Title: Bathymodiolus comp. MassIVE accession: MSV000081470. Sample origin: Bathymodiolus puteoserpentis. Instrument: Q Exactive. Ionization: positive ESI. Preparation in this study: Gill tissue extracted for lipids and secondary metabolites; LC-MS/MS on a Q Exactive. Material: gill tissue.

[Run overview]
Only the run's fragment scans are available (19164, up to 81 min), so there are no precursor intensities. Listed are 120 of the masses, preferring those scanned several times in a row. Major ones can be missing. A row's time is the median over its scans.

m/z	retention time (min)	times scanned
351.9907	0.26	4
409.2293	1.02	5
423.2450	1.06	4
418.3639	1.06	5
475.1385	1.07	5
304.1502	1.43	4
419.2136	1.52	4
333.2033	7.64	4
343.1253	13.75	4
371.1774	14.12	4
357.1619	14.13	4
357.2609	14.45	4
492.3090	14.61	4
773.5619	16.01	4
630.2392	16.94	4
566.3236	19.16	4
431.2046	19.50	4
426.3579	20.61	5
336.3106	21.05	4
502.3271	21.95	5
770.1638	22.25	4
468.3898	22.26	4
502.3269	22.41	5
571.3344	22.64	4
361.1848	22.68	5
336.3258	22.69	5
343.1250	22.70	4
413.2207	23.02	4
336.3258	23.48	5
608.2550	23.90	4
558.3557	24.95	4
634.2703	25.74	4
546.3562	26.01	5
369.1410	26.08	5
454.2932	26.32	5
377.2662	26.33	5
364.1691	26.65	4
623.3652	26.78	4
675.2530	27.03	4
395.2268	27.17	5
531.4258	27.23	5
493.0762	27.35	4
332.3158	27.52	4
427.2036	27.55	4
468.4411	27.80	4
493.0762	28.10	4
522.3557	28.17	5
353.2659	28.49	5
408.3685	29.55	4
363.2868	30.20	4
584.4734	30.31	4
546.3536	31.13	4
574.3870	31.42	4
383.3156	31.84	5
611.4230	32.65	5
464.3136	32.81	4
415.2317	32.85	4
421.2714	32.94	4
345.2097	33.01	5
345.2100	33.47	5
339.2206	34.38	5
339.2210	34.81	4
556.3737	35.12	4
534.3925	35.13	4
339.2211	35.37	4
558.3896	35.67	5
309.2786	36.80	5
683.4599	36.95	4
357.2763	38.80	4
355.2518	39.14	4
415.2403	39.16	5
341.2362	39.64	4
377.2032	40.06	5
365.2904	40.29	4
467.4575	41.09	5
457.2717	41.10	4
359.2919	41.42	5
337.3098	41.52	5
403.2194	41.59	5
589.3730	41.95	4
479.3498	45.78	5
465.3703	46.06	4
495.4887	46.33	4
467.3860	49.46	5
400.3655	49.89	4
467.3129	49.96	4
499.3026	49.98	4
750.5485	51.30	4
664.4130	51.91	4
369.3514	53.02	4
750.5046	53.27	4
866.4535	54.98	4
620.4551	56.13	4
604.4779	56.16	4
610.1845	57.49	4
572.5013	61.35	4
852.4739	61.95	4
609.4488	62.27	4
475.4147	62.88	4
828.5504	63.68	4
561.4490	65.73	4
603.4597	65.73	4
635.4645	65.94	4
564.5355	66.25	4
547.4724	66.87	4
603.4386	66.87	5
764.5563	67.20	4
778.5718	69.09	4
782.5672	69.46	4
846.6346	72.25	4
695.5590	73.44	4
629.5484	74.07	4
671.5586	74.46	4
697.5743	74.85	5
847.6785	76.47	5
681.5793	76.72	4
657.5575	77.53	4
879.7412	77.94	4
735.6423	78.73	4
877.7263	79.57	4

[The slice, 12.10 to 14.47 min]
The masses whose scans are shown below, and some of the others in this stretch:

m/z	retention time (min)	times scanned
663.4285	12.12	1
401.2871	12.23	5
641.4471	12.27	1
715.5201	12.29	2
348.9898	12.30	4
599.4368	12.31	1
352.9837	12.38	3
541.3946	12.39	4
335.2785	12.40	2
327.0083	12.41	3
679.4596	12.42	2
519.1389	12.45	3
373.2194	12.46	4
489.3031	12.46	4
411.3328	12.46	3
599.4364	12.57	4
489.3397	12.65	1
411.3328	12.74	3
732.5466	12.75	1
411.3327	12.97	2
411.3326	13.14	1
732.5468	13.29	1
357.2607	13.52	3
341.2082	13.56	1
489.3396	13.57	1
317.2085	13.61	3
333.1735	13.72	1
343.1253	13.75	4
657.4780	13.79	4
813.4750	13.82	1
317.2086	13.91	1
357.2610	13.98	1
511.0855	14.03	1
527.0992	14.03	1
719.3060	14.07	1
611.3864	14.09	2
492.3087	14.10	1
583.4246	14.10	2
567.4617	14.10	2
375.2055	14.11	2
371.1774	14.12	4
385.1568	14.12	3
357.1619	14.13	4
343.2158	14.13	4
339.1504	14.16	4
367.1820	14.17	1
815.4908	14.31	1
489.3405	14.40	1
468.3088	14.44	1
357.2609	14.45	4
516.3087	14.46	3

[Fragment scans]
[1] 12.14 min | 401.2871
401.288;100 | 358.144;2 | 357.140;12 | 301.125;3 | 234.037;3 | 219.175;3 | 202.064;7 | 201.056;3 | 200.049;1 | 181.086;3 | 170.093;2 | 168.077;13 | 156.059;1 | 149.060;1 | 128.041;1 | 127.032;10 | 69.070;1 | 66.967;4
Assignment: By mass alone: 170.093 C7H12N3O2+, 168.077 C7H10N3O2+, 69.070 C5H9+.

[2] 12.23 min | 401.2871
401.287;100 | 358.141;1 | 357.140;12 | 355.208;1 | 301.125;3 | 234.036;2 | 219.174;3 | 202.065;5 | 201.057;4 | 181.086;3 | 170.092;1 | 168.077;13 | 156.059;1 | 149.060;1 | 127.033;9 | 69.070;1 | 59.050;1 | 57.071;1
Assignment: By mass alone: 168.077 C7H10N3O2+, 69.070 C5H9+, 57.071 C4H9+.

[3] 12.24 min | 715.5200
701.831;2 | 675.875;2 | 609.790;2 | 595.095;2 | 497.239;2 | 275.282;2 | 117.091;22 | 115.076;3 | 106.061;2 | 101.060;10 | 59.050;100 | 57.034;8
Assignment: [M+H]+ of C36H74O13, probably PPG (12), CC(O)COC(C)COC(C)COC(C)COC(C)COC(C)COC(C)COC(C)COC(C)COC(C)COC(C)COC(C)CO. Confidence 0.89. Likely class: Organooxygen compounds.
Chance of each structure for C36H74O13 [M+H]+: 0.89 PPG (12), CC(O)COC(C)COC(C)COC(C)COC(C)COC(C)COC(C)COC(C)COC(C)COC(C)COC(C)COC(C)CO | 0.11 not listed
Peak formulas, by exact mass: 57.034 C3H5O+ | 59.050 C3H7O+ | 101.060 C5H9O2+ | 117.091 C6H13O2+

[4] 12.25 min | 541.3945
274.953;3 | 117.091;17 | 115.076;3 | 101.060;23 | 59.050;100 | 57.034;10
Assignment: [M+H]+ of C27H56O10, probably PPG (9), CC(O)COC(C)COC(C)COC(C)COC(C)COC(C)COC(C)COC(C)COC(C)CO. Confidence 0.71. Likely class: Organooxygen compounds.
Chance of each structure for C27H56O10 [M+H]+: 0.71 PPG (9), CC(O)COC(C)COC(C)COC(C)COC(C)COC(C)COC(C)COC(C)COC(C)CO | 0.29 not listed
Peak formulas, by exact mass: 57.034 C3H5O+ | 59.050 C3H7O+ | 101.060 C5H9O2+ | 117.091 C6H13O2+

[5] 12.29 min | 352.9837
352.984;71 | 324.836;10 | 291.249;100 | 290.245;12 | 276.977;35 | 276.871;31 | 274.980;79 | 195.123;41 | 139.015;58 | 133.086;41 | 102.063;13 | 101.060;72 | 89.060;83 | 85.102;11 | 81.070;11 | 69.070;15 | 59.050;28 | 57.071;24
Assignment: By mass alone: 101.060 C5H9O2+, 89.060 C4H9O2+, 85.102 C6H13+, 81.070 C6H9+, 69.070 C5H9+, 59.050 C3H7O+. Often a marker: 89.060 (polyethylene glycol unit); isomers are possible.

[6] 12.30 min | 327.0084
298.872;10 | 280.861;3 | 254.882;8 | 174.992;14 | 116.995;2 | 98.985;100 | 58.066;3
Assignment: Tentative composition C9H19Cl3O4P+. Confidence 0.66. Likely class: Organic phosphoric acids and derivatives.
Chance of each structure for C9H18Cl3O4P [M+H]+: 0.22 Tris(1-chloro-2-propyl)phosphate, CC(CCl)OP(=O)(OC(C)CCl)OC(C)CCl | 0.78 not listed

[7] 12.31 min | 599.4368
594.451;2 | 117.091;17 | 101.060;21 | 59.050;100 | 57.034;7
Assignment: Tentatively CC(O)COC(C)COC(C)COC(C)COC(C)COCC(C)OCC(C)OCC(C)OCC(C)OCC(C)O or a related isomer (C30H62O11, [M+H]+). Confidence 0.52.
Peak formulas, by exact mass: 57.034 C3H5O+ | 59.050 C3H7O+ | 101.060 C5H9O2+ | 117.091 C6H13O2+

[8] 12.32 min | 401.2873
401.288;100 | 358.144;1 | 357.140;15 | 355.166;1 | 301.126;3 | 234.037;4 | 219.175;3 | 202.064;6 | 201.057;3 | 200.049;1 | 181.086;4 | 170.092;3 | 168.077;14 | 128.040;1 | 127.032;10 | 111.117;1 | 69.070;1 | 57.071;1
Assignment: By mass alone: 168.077 C7H10N3O2+, 69.070 C5H9+, 57.071 C4H9+.

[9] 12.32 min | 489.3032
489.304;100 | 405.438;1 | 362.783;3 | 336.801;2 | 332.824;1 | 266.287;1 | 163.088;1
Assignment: Composition C23H46NaO9+; not identified further. Another ion of the same compound would help confirm this.

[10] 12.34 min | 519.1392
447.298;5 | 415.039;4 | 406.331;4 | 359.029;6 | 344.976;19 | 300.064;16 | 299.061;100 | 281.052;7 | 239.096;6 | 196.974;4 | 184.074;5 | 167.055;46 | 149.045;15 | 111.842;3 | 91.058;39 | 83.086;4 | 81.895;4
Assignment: Reads as siloxane background ion. Confidence 0.95.

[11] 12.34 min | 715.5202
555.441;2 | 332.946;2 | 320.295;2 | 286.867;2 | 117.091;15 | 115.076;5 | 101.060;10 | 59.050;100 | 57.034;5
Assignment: [M+H]+ of C36H74O13, probably PPG (12), CC(O)COC(C)COC(C)COC(C)COC(C)COC(C)COC(C)COC(C)COC(C)COC(C)COC(C)COC(C)CO. Confidence 0.90. Likely class: Organooxygen compounds.
Chance of each structure for C36H74O13 [M+H]+: 0.90 PPG (12), CC(O)COC(C)COC(C)COC(C)COC(C)COC(C)COC(C)COC(C)COC(C)COC(C)COC(C)COC(C)CO | 0.10 not listed
Peak formulas, by exact mass: 57.034 C3H5O+ | 59.050 C3H7O+ | 101.060 C5H9O2+ | 115.076 C6H11O2+ | 117.091 C6H13O2+

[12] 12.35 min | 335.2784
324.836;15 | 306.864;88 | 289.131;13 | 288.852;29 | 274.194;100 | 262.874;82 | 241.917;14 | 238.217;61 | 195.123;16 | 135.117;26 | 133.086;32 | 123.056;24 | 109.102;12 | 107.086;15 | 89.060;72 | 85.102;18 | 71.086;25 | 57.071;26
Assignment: Tentative composition C18H39O5+. Much of the strong signal is not assigned to this ion.

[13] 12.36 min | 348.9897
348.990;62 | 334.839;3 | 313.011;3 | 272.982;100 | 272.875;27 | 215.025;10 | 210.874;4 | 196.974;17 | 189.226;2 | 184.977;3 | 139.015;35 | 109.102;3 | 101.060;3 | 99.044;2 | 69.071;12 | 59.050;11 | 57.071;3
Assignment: Likely Tris(1-chloro-2-propyl)phosphate, CC(CCl)OP(=O)(OC(C)CCl)OC(C)CCl or a close isomer (C9H18Cl3O4P, [M+Na]+). Confidence 0.80.
Chance of each structure for C9H18Cl3O4P [M+Na]+: 0.47 Tris(1-chloro-2-propyl)phosphate, CC(CCl)OP(=O)(OC(C)CCl)OC(C)CCl | 0.09 Tris(3-chloropropyl) phosphate, O=P(OCCCCl)(OCCCCl)OCCCCl | 0.06 Tris(2-chloropropyl) phosphate, CC(Cl)COP(=O)(OCC(C)Cl)OCC(C)Cl | 0.05 bis(1-chloropropan-2-yl) 2-chloropropyl phosphate, CC(Cl)COP(=O)(OC(C)CCl)OC(C)CCl | 0.33 not listed
Peak formulas, by exact mass: 59.050 C3H7O+ | 69.071 C5H9+ | 272.982 C6H13Cl2NaO4P+ (loss of C3H5Cl) | 348.990 C9H18Cl3NaO4P+ precursor

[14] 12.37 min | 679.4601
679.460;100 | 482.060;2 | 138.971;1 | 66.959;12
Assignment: Composition C33H68NaO12+; not identified further. Another ion of the same compound would help confirm this.

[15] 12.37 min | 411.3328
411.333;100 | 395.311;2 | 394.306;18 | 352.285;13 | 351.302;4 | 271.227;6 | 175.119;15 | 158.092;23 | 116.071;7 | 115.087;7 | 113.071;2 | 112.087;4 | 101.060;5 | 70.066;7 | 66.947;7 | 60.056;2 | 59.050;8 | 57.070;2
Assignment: A weak lead: FA 16:1 amide of arginine, C22H42N4O3, [M+H]+. Confidence 0.63.
Peak formulas, by exact mass: 57.070 C4H9+ | 59.050 C3H7O+ | 70.066 C4H8N+ | 101.060 C5H9O2+ | 112.087 C5H10N3+ | 113.071 C5H9N2O+ | 115.087 C5H11N2O+ | 116.071 C5H10NO2+ | 158.092 C6H12N3O2+ | 175.119 C6H15N4O2+ | 351.302 C21H39N2O2+ (loss of CH4N2O) | 352.285 C21H38NO3+ (loss of CH5N3) | 394.306 C22H40N3O3+ (loss of NH3) | 411.333 C22H43N4O3+ precursor

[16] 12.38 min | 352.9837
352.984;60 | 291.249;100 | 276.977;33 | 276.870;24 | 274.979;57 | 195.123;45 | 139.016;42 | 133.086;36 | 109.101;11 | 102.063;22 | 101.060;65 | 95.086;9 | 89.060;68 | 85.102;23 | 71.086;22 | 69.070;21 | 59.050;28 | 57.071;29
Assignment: By mass alone: 133.086 C6H13O3+, 109.101 C8H13+, 101.060 C5H9O2+, 95.086 C7H11+, 89.060 C4H9O2+, 85.102 C6H13+, 71.086 C5H11+, 69.070 C5H9+, 59.050 C3H7O+, 57.071 C4H9+. Often a marker: 133.086 (polyethylene glycol unit), 89.060 (polyethylene glycol unit); isomers are possible.

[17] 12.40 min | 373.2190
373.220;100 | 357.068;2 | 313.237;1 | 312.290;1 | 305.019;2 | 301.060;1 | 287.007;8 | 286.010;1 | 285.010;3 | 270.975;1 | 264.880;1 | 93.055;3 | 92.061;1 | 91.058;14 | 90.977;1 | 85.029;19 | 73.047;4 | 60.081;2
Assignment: By mass alone: 93.055 C3H9O3+, 85.029 C4H5O2+, 60.081 C3H10N+. Often a marker: 85.029 (the acylcarnitine marker); isomers are possible.

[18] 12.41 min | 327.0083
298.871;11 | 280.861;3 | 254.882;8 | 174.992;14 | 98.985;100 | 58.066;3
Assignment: Tentative composition C9H19Cl3O4P+. Confidence 0.66.
Chance of each structure for C9H18Cl3O4P [M+H]+: 0.22 Tris(1-chloro-2-propyl)phosphate, CC(CCl)OP(=O)(OC(C)CCl)OC(C)CCl | 0.78 not listed

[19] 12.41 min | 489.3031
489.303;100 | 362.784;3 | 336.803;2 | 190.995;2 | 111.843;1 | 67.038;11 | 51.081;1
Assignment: Composition C23H46NaO9+; not identified further. Another ion of the same compound would help confirm this.

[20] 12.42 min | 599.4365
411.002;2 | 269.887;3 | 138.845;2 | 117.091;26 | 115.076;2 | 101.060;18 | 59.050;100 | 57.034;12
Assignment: Tentatively CC(O)COC(C)COC(C)COC(C)COC(C)COCC(C)OCC(C)OCC(C)OCC(C)OCC(C)O or a related isomer (C30H62O11, [M+H]+). Confidence 0.52. Likely class: Organooxygen compounds.
Peak formulas, by exact mass: 57.034 C3H5O+ | 59.050 C3H7O+ | 101.060 C5H9O2+ | 117.091 C6H13O2+

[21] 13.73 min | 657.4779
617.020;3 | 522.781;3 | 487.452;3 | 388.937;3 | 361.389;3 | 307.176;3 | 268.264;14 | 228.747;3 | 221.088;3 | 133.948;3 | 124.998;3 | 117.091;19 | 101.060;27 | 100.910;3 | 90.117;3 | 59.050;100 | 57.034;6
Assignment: [M+H]+ of C33H68O12, probably PPG (11), CC(O)COC(C)COC(C)COC(C)COC(C)COC(C)COC(C)COC(C)COC(C)COC(C)COC(C)CO. Confidence 0.90.
Chance of each structure for C33H68O12 [M+H]+: 0.90 PPG (11), CC(O)COC(C)COC(C)COC(C)COC(C)COC(C)COC(C)COC(C)COC(C)COC(C)COC(C)CO | 0.10 not listed
Peak formulas, by exact mass: 57.034 C3H5O+ | 59.050 C3H7O+ | 101.060 C5H9O2+ | 117.091 C6H13O2+

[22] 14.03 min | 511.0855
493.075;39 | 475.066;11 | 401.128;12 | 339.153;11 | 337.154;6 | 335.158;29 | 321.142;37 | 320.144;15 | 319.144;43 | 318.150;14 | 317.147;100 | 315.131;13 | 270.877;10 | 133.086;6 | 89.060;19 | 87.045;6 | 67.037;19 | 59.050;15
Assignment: Mass differences fit 2 H2O to 475.066. By mass alone: 133.086 C6H13O3+, 89.060 C4H9O2+, 87.045 C4H7O2+, 59.050 C3H7O+. Often a marker: 89.060 (polyethylene glycol unit); isomers are possible.

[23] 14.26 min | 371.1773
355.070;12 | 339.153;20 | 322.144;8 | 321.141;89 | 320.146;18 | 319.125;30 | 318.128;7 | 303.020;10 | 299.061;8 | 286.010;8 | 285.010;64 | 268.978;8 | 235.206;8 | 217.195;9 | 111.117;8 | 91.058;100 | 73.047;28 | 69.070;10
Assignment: Mass differences fit CH4O to 339.153. By mass alone: 111.117 C8H15+, 69.070 C5H9+.

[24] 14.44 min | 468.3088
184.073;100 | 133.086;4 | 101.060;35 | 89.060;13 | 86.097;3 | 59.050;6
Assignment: Composition C22H47NO7P+; not identified further. Confidence 1.00.
Peak formulas, by exact mass: 59.050 C3H7O+ | 89.060 C4H9O2+ | 101.060 C5H9O2+ | 184.073 C5H15NO4P+

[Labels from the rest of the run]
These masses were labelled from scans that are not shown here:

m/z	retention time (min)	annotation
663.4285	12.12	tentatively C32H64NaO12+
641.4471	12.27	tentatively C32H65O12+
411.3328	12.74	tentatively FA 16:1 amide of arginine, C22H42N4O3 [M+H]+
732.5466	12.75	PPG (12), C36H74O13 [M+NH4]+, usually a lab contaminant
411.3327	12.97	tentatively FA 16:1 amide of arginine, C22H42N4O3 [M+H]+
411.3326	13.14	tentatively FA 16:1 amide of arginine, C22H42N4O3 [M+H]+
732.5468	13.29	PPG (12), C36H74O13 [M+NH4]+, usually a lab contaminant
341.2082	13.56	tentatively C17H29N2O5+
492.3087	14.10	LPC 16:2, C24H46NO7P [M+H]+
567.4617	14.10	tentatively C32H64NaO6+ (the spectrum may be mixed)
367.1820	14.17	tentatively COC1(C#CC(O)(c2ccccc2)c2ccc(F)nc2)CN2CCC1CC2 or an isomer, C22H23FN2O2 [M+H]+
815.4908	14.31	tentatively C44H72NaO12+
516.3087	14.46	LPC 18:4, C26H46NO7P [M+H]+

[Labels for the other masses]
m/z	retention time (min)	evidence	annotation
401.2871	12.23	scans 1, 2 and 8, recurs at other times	unknown (perhaps background, or a peak's tail)
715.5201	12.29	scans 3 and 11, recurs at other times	likely PPG (12), C36H74O13 [M+H]+, usually a lab contaminant (perhaps background, or a peak's tail)
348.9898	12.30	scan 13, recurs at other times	likely Tris(1-chloro-2-propyl)phosphate or an isomer, C9H18Cl3O4P [M+Na]+, usually a lab contaminant (perhaps background, or a peak's tail)
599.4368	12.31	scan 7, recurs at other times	tentatively CC(O)COC(C)COC(C)COC(C)COC(C)COCC(C)OCC(C)OCC(C)OCC(C)OCC(C)O or an isomer, C30H62O11 [M+H]+, usually a lab contaminant (perhaps background, or a peak's tail)
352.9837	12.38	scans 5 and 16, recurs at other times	unknown (perhaps background, or a peak's tail)
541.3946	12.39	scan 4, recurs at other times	likely PPG (9), C27H56O10 [M+H]+, usually a lab contaminant (perhaps background, or a peak's tail)
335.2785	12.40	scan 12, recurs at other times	tentatively C18H39O5+ (the spectrum may be mixed) (perhaps background, or a peak's tail)
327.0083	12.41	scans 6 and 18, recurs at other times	tentatively C9H19Cl3O4P+ (perhaps background, or a peak's tail)
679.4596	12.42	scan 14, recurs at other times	probably C33H68NaO12+ (perhaps background, or a peak's tail)
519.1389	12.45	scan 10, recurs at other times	probably a siloxane background ion (perhaps background, or a peak's tail)
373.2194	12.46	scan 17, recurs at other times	unknown (perhaps background, or a peak's tail)
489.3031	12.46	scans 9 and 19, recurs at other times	probably C23H46NaO9+ (perhaps background, or a peak's tail)
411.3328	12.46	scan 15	tentatively FA 16:1 amide of arginine, C22H42N4O3 [M+H]+
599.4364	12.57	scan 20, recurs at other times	tentatively CC(O)COC(C)COC(C)COC(C)COC(C)COCC(C)OCC(C)OCC(C)OCC(C)OCC(C)O or an isomer, C30H62O11 [M+H]+, usually a lab contaminant (perhaps background, or a peak's tail)
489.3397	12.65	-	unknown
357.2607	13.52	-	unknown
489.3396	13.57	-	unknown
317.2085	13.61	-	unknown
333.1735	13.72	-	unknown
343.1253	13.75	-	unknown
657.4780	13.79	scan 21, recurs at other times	likely PPG (11), C33H68O12 [M+H]+, usually a lab contaminant (perhaps background, or a peak's tail)
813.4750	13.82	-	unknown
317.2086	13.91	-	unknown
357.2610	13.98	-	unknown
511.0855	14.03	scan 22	unknown
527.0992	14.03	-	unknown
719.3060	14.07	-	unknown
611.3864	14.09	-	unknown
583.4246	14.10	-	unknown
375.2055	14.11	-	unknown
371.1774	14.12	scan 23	unknown
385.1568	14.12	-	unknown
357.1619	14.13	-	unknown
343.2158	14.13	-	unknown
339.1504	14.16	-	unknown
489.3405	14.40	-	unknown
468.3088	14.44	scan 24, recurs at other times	C22H47NO7P+ (perhaps background, or a peak's tail)
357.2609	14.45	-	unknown